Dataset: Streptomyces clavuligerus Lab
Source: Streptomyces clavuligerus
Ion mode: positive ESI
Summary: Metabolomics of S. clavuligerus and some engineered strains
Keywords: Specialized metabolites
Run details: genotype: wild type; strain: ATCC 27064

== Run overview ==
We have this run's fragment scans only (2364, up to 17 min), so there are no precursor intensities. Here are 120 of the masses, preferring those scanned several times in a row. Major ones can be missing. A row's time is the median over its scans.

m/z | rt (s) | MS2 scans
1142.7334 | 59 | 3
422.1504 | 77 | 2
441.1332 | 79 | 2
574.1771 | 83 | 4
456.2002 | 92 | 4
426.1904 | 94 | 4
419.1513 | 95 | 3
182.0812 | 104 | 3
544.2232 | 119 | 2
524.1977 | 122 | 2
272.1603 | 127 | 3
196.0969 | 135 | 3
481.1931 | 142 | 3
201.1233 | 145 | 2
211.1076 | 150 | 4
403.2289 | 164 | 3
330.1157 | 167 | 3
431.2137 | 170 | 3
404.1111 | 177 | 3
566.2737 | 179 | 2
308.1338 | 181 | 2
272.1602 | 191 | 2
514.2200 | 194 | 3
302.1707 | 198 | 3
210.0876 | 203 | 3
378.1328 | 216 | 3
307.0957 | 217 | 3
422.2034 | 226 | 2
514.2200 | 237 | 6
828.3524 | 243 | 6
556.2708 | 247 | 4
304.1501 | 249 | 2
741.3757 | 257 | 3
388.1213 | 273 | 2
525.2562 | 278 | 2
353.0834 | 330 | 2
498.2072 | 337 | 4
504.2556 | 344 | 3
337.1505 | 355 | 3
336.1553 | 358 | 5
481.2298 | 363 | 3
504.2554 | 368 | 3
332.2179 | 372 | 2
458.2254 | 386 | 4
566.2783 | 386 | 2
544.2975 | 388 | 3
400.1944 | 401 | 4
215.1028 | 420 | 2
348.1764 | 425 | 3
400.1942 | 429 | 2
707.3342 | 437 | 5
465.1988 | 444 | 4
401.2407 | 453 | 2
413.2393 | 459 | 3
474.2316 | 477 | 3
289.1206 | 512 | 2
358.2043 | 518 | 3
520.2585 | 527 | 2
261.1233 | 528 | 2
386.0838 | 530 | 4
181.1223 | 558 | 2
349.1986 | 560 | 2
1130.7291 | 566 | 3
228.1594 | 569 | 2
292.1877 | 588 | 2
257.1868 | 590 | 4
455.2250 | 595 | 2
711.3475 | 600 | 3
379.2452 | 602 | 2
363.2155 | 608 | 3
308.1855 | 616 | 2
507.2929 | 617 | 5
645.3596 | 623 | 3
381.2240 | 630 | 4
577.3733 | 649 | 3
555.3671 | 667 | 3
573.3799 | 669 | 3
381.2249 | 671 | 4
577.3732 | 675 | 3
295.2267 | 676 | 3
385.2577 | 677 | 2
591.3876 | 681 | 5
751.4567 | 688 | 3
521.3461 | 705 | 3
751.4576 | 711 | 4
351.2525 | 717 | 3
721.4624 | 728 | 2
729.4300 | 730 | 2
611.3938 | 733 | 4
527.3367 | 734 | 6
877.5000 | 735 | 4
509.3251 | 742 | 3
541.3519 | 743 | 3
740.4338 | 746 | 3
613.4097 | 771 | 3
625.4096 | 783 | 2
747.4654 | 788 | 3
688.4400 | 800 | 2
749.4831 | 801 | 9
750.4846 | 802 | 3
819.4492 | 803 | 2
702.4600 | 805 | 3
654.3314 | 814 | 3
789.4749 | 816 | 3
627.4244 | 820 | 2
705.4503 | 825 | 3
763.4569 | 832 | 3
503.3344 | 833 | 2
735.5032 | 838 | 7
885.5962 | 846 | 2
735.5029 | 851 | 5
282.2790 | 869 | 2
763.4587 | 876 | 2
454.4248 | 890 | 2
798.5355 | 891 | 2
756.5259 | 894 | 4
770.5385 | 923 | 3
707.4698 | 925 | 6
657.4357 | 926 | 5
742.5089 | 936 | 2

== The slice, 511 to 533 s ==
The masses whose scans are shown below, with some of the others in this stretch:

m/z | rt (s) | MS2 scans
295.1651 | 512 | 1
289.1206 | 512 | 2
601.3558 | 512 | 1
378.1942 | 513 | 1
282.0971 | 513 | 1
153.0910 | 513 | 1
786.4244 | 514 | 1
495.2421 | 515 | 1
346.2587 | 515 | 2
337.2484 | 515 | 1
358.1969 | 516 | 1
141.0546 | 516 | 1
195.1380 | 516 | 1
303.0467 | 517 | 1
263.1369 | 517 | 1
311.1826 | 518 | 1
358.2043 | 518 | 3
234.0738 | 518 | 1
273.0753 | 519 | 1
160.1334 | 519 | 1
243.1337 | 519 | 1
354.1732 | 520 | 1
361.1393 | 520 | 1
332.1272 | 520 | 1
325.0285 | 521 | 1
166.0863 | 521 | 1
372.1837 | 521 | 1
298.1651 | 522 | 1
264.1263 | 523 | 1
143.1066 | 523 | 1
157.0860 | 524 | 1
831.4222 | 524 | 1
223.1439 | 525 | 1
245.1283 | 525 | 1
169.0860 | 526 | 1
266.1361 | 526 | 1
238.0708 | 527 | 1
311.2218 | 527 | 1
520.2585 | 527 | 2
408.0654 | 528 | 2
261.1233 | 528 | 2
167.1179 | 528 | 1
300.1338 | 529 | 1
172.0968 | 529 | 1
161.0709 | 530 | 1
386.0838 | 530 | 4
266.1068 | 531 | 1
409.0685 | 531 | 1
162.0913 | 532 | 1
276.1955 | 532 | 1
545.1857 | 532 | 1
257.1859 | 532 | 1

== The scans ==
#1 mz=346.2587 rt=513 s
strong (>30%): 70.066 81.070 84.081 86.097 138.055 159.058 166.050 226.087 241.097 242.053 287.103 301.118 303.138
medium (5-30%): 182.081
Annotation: Best ion formula, uncertain: C18H36NO5+. A better scan would help confirm this. Some main peaks are unassigned, so the spectrum may be mixed.

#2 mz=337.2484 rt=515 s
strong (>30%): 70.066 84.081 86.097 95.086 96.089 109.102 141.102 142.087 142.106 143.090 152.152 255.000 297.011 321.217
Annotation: Small ions: 142.087 C7H12NO2+, 141.102 C7H13N2O+, 109.102 C8H13+, 95.086 C7H11+, 86.097 C5H12N+. Often a marker: 86.097 (leucine or isoleucine immonium); isomers are possible. No formula scored well. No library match.

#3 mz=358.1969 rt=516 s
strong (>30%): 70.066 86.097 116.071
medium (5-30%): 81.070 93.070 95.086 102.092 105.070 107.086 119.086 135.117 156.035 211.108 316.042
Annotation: Likely formula C16H27N3O6 ([M+H]+, ion C16H28N3O6+).
Assigned peaks:
- 70.066 C4H8N+
- 81.070 C6H9+
- 86.097 C5H12N+
- 93.070 C7H9+
- 95.086 C7H11+
- 102.092 C5H12NO+
- 105.070 C8H9+
- 107.086 C8H11+
- 116.071 C5H10NO2+
- 119.086 C9H11+
- 135.117 C10H15+
- 211.108 C10H15N2O3+ (C6H13NO3 lost)

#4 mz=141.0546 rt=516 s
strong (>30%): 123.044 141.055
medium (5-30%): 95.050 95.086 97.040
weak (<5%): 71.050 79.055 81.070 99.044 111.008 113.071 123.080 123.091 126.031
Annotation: Likely formula C7H8O3 ([M+H]+, ion C7H9O3+).
Assigned peaks:
- 95.050 C6H7O+ (CH2O2 lost)
- 99.044 C5H7O2+ (C2H2O lost)
- 111.008 C5H3O3+ (C2H6 lost)
- 123.044 C7H7O2+ (H2O lost)
- 141.055 C7H9O3+ (precursor)

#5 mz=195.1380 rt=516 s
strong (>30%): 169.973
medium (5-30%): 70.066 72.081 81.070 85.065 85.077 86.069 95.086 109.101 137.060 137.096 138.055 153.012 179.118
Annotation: Likely formula C12H18O2 ([M+H]+, ion C12H19O2+). Some main peaks are unassigned, so the spectrum may be mixed.

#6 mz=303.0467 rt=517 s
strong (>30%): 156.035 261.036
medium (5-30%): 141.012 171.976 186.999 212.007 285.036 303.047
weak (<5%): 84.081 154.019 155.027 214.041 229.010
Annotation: Likely formula C11H14N2O4S2 ([M+H]+, ion C11H15N2O4S2+).
Assigned peaks:
- 141.012 C5H5N2OS+ (C6H10O3S lost)
- 155.027 C6H7N2OS+ (C5H8O3S lost)
- 156.035 C6H8N2OS+•
- 186.999 C6H7N2OS2+ (C5H8O3 lost)
- 229.010 C8H9N2O2S2+ (C3H6O2 lost)
- 261.036 C9H13N2O3S2+ (C2H2O lost)
- 285.036 C11H13N2O3S2+ (H2O lost)
- 303.047 C11H15N2O4S2+ (precursor)

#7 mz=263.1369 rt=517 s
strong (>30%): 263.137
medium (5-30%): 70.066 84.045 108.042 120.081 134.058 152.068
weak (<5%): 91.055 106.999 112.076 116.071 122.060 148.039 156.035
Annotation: Best ion formula, uncertain: C12H20N2NaO3+. A better scan would help confirm this.
Assigned peaks:
- 70.066 C4H8N+ (C8H12NNaO3 lost)
- 84.045 C4H6NO+ (C8H14NNaO2 lost)
- 91.055 C7H7+ (C5H13N2NaO3 lost)
- 108.042 C4H7NNaO+ (C8H13NO2 lost)
- 112.076 C6H10NO+ (C6H10NNaO2 lost)
- 116.071 C5H10NO2+ (C7H10NNaO lost)
- 120.081 C8H10N+ (C4H10NNaO3 lost)
- 122.060 C7H8NO+ (C5H12NNaO2 lost)
- 134.058 C6H9NNaO+ (C6H11NO2 lost)
- 152.068 C6H11NNaO2+ (C6H9NO lost)
- 263.137 C12H20N2NaO3+ (precursor)
Structure candidates for C12H20N2O3 [M+Na]+, most likely first:
- 1-[1-[1-(2-oxopyrrolidin-1-yl)ethoxy]ethyl]pyrrolidin-2-one, CC(OC(C)N1CCCC1=O)N1CCCC1=O 18%
- C=C(C)C(=O)NC(C)OC(C)NC(=O)C(=C)C 4%
- not listed 78%

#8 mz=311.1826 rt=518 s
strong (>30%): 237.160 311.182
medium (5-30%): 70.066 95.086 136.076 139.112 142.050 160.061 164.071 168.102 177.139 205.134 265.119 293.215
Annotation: Small ions: 139.112 C9H15O+, 136.076 C8H10NO+, 95.086 C7H11+. Often a marker: 136.076 (tyrosine immonium); isomers are possible. No formula scored well. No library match.

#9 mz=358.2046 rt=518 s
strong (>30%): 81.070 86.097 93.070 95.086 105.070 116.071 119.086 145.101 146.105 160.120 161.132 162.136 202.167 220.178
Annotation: Small ions: 161.132 C12H17+, 145.101 C11H13+, 119.086 C9H11+, 116.071 C5H10NO2+, 105.070 C8H9+, 95.086 C7H11+, 93.070 C7H9+, 86.097 C5H12N+. Often a marker: 86.097 (leucine or isoleucine immonium); isomers are possible. No formula scored well. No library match.

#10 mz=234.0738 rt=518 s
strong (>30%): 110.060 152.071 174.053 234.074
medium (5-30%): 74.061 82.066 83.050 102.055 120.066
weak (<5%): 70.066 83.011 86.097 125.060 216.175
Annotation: Likely formula C10H13NO4 ([M+Na]+, ion C10H13NNaO4+).
Assigned peaks:
- 74.061 C3H8NO+ (C7H5NaO3 lost)
- 82.066 C5H8N+ (C5H5NaO4 lost)
- 83.011 C2H4NaO2+ (C8H9NO2 lost)
- 83.050 C5H7O+ (C5H6NNaO3 lost)
- 102.055 C4H8NO2+ (C6H5NaO2 lost)
- 110.060 C6H8NO+ (C4H5NaO3 lost)
- 120.066 C4H10NO3+ (C6H3NaO lost)
- 152.071 C8H10NO2+ (C2H3NaO2 lost)
- 174.053 C8H9NNaO2+ (C2H4O2 lost)
- 234.074 C10H13NNaO4+ (precursor)

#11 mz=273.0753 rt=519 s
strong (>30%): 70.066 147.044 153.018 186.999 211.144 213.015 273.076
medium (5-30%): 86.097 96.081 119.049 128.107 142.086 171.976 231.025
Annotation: Small ions: 142.086 C7H12NO2+, 128.107 C7H14NO+, 96.081 C6H10N+, 86.097 C5H12N+. Often a marker: 86.097 (leucine or isoleucine immonium); isomers are possible. No formula scored well. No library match.

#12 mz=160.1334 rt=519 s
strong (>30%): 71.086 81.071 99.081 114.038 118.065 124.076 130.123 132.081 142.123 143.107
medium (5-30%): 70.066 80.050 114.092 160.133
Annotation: Composition C8H18NO2+; not identified further.
Assigned peaks:
- 70.066 C4H8N+ (C4H10O2 lost)
- 71.086 C5H11+ (C3H7NO2 lost)
- 80.050 C5H6N+
- 81.071 C6H9+
- 99.081 C6H11O+ (C2H7NO lost)
- 114.092 C6H12NO+ (C2H6O lost)
- 130.123 C7H16NO+ (CH2O lost)
- 142.123 C8H16NO+ (H2O lost)
- 143.107 C8H15O2+ (NH3 lost)
- 160.133 C8H18NO2+ (precursor)

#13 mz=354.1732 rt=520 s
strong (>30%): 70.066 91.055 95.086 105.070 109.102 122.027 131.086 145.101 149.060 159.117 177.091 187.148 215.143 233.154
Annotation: Likely formula C18H27NO4S ([M+H]+, ion C18H28NO4S+).
Assigned peaks:
- 70.066 C4H8N+
- 91.055 C7H7+
- 95.086 C7H11+
- 105.070 C8H9+
- 109.102 C8H13+
- 122.027 C3H8NO2S+
- 131.086 C10H11+
- 145.101 C11H13+
- 149.060 C9H9O2+
- 159.117 C12H15+ (C6H13NO4S lost)
- 177.091 C11H13O2+ (C7H15NO2S lost)
- 187.148 C14H19+ (C4H9NO4S lost)
- 215.143 C15H19O+ (C3H9NO3S lost)
- 233.154 C15H21O2+ (C3H7NO2S lost)
Structure candidates for C18H27NO4S [M+H]+, most likely first:
- C=C1CCCC2(C)CC3OC(=O)C(CSCC(N)C(=O)O)C3CC12 28%
- CC1=CC2OC(=O)C(CSCC(N)C(=O)O)C2CCC(C)=CCC1 6%
- not listed 66%

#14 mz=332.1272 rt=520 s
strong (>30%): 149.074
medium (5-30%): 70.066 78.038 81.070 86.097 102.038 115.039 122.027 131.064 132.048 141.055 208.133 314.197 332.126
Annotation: Small ions: 141.055 C7H9O3+, 115.039 C5H7O3+, 86.097 C5H12N+. Tentative formulas, best first: C13H22N3O5S+, score 0.39. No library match.

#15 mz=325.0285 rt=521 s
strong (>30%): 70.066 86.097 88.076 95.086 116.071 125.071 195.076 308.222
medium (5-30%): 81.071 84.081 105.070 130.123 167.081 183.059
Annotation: Comes out with scan 6, and together they fit one molecule, C11H14N2O4S2, as [M+H]+ there and [M+Na]+ here. That would make the ion C11H14N2NaO4S2+.
Assigned peaks:
- 70.066 C4H8N+
- 81.071 C6H9+
- 84.081 C5H10N+
- 86.097 C5H12N+
- 88.076 C4H10NO+
- 95.086 C7H11+
- 105.070 C8H9+
- 116.071 C5H10NO2+
- 125.071 C6H9N2O+ (C5H5NaO3S2 lost)
- 167.081 C8H11N2O2+ (C3H3NaO2S2 lost)
- 183.059 C8H11N2OS+ (C3H3NaO3S lost)
- 195.076 C9H11N2O3+ (C2H3NaOS2 lost)

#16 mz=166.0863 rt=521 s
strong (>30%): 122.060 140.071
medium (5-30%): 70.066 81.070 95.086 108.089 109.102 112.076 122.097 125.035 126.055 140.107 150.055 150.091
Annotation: Composition C9H12NO2+; not identified further.
Assigned peaks:
- 70.066 C4H8N+ (C5H4O2 lost)
- 81.070 C6H9+ (C3H3NO2 lost)
- 95.086 C7H11+ (C2HNO2 lost)
- 112.076 C6H10NO+ (C3H2O lost)
- 122.060 C7H8NO+ (C2H4O lost)
- 122.097 C8H12N+ (CO2 lost)
- 126.055 C6H8NO2+ (C3H4 lost)
- 140.071 C7H10NO2+ (C2H2 lost)
- 150.055 C8H8NO2+ (CH4 lost)

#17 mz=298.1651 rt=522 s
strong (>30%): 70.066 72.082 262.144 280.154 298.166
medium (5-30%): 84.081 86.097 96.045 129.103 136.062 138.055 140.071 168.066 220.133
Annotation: Best ion formula, uncertain: C15H24NO5+. The call may need more than this one scan.
Assigned peaks:
- 70.066 C4H8N+
- 72.082 C4H10N+
- 84.081 C5H10N+
- 86.097 C5H12N+
- 96.045 C5H6NO+
- 138.055 C7H8NO2+ (C8H16O3 lost)
- 140.071 C7H10NO2+ (C8H14O3 lost)
- 168.066 C8H10NO3+ (C7H14O2 lost)
- 220.133 C13H18NO2+ (C2H6O3 lost)
- 262.144 C15H20NO3+ (2 H2O lost)
- 280.154 C15H22NO4+ (H2O lost)
- 298.166 C15H24NO5+ (precursor)

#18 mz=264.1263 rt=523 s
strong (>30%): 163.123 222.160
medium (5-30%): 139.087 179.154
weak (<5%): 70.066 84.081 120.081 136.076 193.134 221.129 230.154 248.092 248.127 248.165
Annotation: Best ion formula, uncertain: C11H22NO4S+. The call may need more than this one scan. Some main peaks are unassigned, so the spectrum may be mixed.

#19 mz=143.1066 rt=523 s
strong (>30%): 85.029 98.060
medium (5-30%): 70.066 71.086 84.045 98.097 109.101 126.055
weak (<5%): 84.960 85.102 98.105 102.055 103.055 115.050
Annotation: Small ions: 109.101 C8H13+, 98.097 C6H12N+, 98.060 C5H8NO+, 85.029 C4H5O2+. No formula scored well. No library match.

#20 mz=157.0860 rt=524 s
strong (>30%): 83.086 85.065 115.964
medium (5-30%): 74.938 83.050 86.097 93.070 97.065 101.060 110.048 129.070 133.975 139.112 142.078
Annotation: Precursor loses C2H4O2 to 97.065, CH2O2 + H2O to 93.070, C2H2O3 to 83.086. Small ions: 101.060 C5H9O2+, 97.065 C6H9O+, 93.070 C7H9+, 85.065 C5H9O+, 83.086 C6H11+. No formula scored well. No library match.

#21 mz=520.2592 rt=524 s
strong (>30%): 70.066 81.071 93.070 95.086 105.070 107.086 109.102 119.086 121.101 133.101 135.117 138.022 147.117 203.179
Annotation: Small ions: 147.117 C11H15+, 135.117 C10H15+, 133.101 C10H13+, 121.101 C9H13+, 119.086 C9H11+, 109.102 C8H13+, 107.086 C8H11+, 105.070 C8H9+, 95.086 C7H11+, 93.070 C7H9+. Tentative formulas, best first: C33H34N3O3+, score 0.40. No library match.

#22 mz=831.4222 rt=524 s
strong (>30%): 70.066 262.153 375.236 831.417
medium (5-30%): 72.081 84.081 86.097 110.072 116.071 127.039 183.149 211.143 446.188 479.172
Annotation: Small ions: 127.039 C6H7O3+, 116.071 C5H10NO2+, 110.072 C5H8N3+, 84.081 C5H10N+. Often a marker: 110.072 (histidine immonium), 84.081 (lysine or pipecolate immonium); isomers are possible. No formula scored well. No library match.

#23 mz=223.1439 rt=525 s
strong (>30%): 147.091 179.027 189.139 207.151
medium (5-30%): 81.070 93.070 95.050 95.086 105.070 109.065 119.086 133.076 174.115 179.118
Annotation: Small ions: 147.091 C9H11N2+, 133.076 C8H9N2+, 119.086 C9H11+, 109.065 C7H9O+, 105.070 C8H9+, 95.086 C7H11+, 95.050 C6H7O+, 93.070 C7H9+, 81.070 C6H9+. No formula scored well. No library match.

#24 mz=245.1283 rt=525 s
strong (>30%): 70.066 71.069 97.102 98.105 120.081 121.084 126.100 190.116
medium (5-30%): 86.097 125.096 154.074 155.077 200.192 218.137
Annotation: Best ion formula, uncertain: C14H17N2O2+. Some main peaks are unassigned, so the spectrum may be mixed.

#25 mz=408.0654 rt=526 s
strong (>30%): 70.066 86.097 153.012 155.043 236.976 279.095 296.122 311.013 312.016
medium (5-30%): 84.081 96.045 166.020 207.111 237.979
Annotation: Small ions: 96.045 C5H6NO+, 86.097 C5H12N+. Often a marker: 86.097 (leucine or isoleucine immonium); isomers are possible. No formula scored well. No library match.

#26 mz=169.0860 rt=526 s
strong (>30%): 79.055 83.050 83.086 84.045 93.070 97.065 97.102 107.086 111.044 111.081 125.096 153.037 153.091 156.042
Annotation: Precursor loses CO2 to 125.096, C3H2O3 to 83.086. Small ions: 153.091 C9H13O2+, 125.096 C8H13O+, 111.081 C7H11O+, 111.044 C6H7O2+, 107.086 C8H11+, 97.102 C7H13+, 97.065 C6H9O+, 93.070 C7H9+, 83.086 C6H11+, 83.050 C5H7O+. No formula scored well. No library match.

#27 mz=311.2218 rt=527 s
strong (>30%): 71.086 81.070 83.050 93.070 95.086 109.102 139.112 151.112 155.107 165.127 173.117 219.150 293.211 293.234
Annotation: Precursor loses H2O to 293.211. Small ions: 173.117 C9H17O3+, 165.127 C11H17O+, 155.107 C9H15O2+, 151.112 C10H15O+, 139.112 C9H15O+, 109.102 C8H13+, 95.086 C7H11+, 93.070 C7H9+, 83.050 C5H7O+, 81.070 C6H9+. No formula scored well. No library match.

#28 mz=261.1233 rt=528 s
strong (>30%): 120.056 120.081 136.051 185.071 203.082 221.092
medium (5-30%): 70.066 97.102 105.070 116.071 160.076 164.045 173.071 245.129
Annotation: Likely formula C14H16N2O3 ([M+H]+, ion C14H17N2O3+).
Assigned peaks:
- 70.066 C4H8N+ (C10H9NO3 lost)
- 97.102 C7H13+ (C7H4N2O3 lost)
- 105.070 C8H9+ (C6H8N2O3 lost)
- 116.071 C5H10NO2+ (C9H7NO lost)
- 120.081 C8H10N+ (C6H7NO3 lost)
- 160.076 C10H10NO+ (C4H7NO2 lost)
- 173.071 C10H9N2O+ (C4H8O2 lost)
- 185.071 C11H9N2O+ (C3H8O2 lost)
- 203.082 C11H11N2O2+ (C3H6O lost)
- 221.092 C11H13N2O3+ (C3H4 lost)
Structure candidates for C14H16N2O3 [M+H]+, most likely first:
- CC(=O)CC(=O)NCCc1c[nH]c2ccc(O)cc12 (in silico) 7%
- N-acetyl-N-[2-(5-hydroxy-1H-indol-3-yl)ethyl]acetamide, CC(=O)N(CCc1c[nH]c2ccc(O)cc12)C(C)=O 7%
- prop-2-enyl N-[2-(5-hydroxy-1H-indol-3-yl)ethyl]carbamate, C=CCOC(=O)NCCc1c[nH]c2ccc(O)cc12 5%
- not listed 81%

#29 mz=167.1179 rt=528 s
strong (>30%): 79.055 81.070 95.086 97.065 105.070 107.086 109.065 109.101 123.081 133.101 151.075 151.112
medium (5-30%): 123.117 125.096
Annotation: Best ion formula, uncertain: C9H15N2O+.
Assigned peaks:
- 79.055 C6H7+ (C3H8N2O lost)
- 81.070 C6H9+ (C3H6N2O lost)
- 95.086 C7H11+ (C2H4N2O lost)
- 97.065 C6H9O+ (C3H6N2 lost)
- 105.070 C8H9+ (CH6N2O lost)
- 107.086 C8H11+ (CH4N2O lost)
- 109.065 C7H9O+ (C2H6N2 lost)
- 109.101 C8H13+ (CH2N2O lost)
- 123.081 C8H11O+ (CH4N2 lost)
- 125.096 C8H13O+ (CH2N2 lost)

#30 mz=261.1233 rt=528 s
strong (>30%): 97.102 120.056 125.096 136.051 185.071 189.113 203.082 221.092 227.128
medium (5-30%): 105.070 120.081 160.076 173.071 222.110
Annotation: Likely formula C14H16N2O3 ([M+H]+, ion C14H17N2O3+).
Assigned peaks:
- 97.102 C7H13+ (C7H4N2O3 lost)
- 105.070 C8H9+ (C6H8N2O3 lost)
- 120.081 C8H10N+ (C6H7NO3 lost)
- 125.096 C8H13O+ (C6H4N2O2 lost)
- 160.076 C10H10NO+ (C4H7NO2 lost)
- 173.071 C10H9N2O+ (C4H8O2 lost)
- 185.071 C11H9N2O+ (C3H8O2 lost)
- 203.082 C11H11N2O2+ (C3H6O lost)
- 221.092 C11H13N2O3+ (C3H4 lost)
Structure candidates for C14H16N2O3 [M+H]+, most likely first:
- CC(=O)CC(=O)NCCc1c[nH]c2ccc(O)cc12 (in silico) 7%
- N-acetyl-N-[2-(5-hydroxy-1H-indol-3-yl)ethyl]acetamide, CC(=O)N(CCc1c[nH]c2ccc(O)cc12)C(C)=O 7%
- prop-2-enyl N-[2-(5-hydroxy-1H-indol-3-yl)ethyl]carbamate, C=CCOC(=O)NCCc1c[nH]c2ccc(O)cc12 5%
- not listed 81%

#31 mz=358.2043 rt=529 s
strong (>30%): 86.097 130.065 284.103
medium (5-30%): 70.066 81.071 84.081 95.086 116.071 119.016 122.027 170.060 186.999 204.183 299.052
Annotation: Small ions: 130.065 C9H8N+, 116.071 C5H10NO2+, 95.086 C7H11+, 86.097 C5H12N+. Often a marker: 130.065 (indole methylene), 86.097 (leucine or isoleucine immonium); isomers are possible. No formula scored well. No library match.

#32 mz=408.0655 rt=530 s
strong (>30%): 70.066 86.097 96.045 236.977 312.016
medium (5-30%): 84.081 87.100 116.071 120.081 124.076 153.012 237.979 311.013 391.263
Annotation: Small ions: 124.076 C7H10NO+, 120.081 C8H10N+, 116.071 C5H10NO2+, 96.045 C5H6NO+. Often a marker: 120.081 (phenylalanine immonium); isomers are possible. No formula scored well. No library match.

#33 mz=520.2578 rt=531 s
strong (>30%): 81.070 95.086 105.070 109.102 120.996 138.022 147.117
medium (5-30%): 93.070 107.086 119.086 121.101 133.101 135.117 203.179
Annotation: Small ions: 147.117 C11H15+, 135.117 C10H15+, 133.101 C10H13+, 121.101 C9H13+, 119.086 C9H11+, 109.102 C8H13+, 107.086 C8H11+, 105.070 C8H9+, 95.086 C7H11+, 93.070 C7H9+. Tentative formulas, best first: C24H42NO9S+, score 0.30. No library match.

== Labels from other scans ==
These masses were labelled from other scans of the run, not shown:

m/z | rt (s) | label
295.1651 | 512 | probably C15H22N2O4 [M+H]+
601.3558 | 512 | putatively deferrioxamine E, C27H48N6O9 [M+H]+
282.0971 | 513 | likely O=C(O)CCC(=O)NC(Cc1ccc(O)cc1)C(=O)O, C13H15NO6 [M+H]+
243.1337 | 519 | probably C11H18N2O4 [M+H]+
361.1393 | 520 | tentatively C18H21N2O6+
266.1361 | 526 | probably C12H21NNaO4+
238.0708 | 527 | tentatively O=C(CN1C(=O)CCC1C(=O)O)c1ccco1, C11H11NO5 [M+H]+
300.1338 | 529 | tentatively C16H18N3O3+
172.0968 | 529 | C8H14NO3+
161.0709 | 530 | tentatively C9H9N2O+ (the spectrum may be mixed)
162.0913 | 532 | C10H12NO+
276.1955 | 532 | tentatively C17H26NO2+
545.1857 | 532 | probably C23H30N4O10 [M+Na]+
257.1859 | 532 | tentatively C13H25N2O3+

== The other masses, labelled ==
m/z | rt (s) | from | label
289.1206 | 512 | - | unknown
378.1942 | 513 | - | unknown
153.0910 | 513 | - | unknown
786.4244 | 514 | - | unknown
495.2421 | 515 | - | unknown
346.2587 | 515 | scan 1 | tentatively C18H36NO5+ (the spectrum may be mixed)
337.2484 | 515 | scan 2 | unknown
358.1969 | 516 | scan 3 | probably C16H27N3O6 [M+H]+
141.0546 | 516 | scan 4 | probably C7H8O3 [M+H]+
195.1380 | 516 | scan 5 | probably C12H18O2 [M+H]+ (the spectrum may be mixed)
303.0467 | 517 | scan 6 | probably C11H14N2O4S2 [M+H]+
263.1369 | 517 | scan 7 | tentatively C12H20N2NaO3+
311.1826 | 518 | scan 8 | unknown
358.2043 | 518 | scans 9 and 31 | unknown
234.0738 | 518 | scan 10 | probably C10H13NO4 [M+Na]+
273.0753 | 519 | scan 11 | unknown
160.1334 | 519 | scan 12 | C8H18NO2+
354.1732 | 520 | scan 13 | probably C18H27NO4S [M+H]+
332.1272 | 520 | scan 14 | unknown
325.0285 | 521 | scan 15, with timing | probably [M+Na]+ of the molecule that gives 303.0467 (C11H14N2O4S2)
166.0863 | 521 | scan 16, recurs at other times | C9H12NO2+ (perhaps background, or a peak's tail)
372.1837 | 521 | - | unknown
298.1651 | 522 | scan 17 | tentatively C15H24NO5+
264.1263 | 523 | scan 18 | tentatively C11H22NO4S+ (the spectrum may be mixed)
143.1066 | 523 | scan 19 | unknown
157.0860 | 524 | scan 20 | unknown
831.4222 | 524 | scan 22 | unknown
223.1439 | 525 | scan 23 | unknown
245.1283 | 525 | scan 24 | tentatively C14H17N2O2+ (the spectrum may be mixed)
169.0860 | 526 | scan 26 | unknown
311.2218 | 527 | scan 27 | unknown
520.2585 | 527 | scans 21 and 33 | unknown
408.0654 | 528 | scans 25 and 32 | unknown
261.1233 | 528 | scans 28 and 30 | probably C14H16N2O3 [M+H]+
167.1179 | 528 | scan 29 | tentatively C9H15N2O+
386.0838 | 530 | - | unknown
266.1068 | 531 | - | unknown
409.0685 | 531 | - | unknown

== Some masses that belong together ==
- At 517 s, 2 masses probably come from one molecule, C11H14N2O4S2: 303.0467 [M+H]+ and 325.0285 [M+Na]+.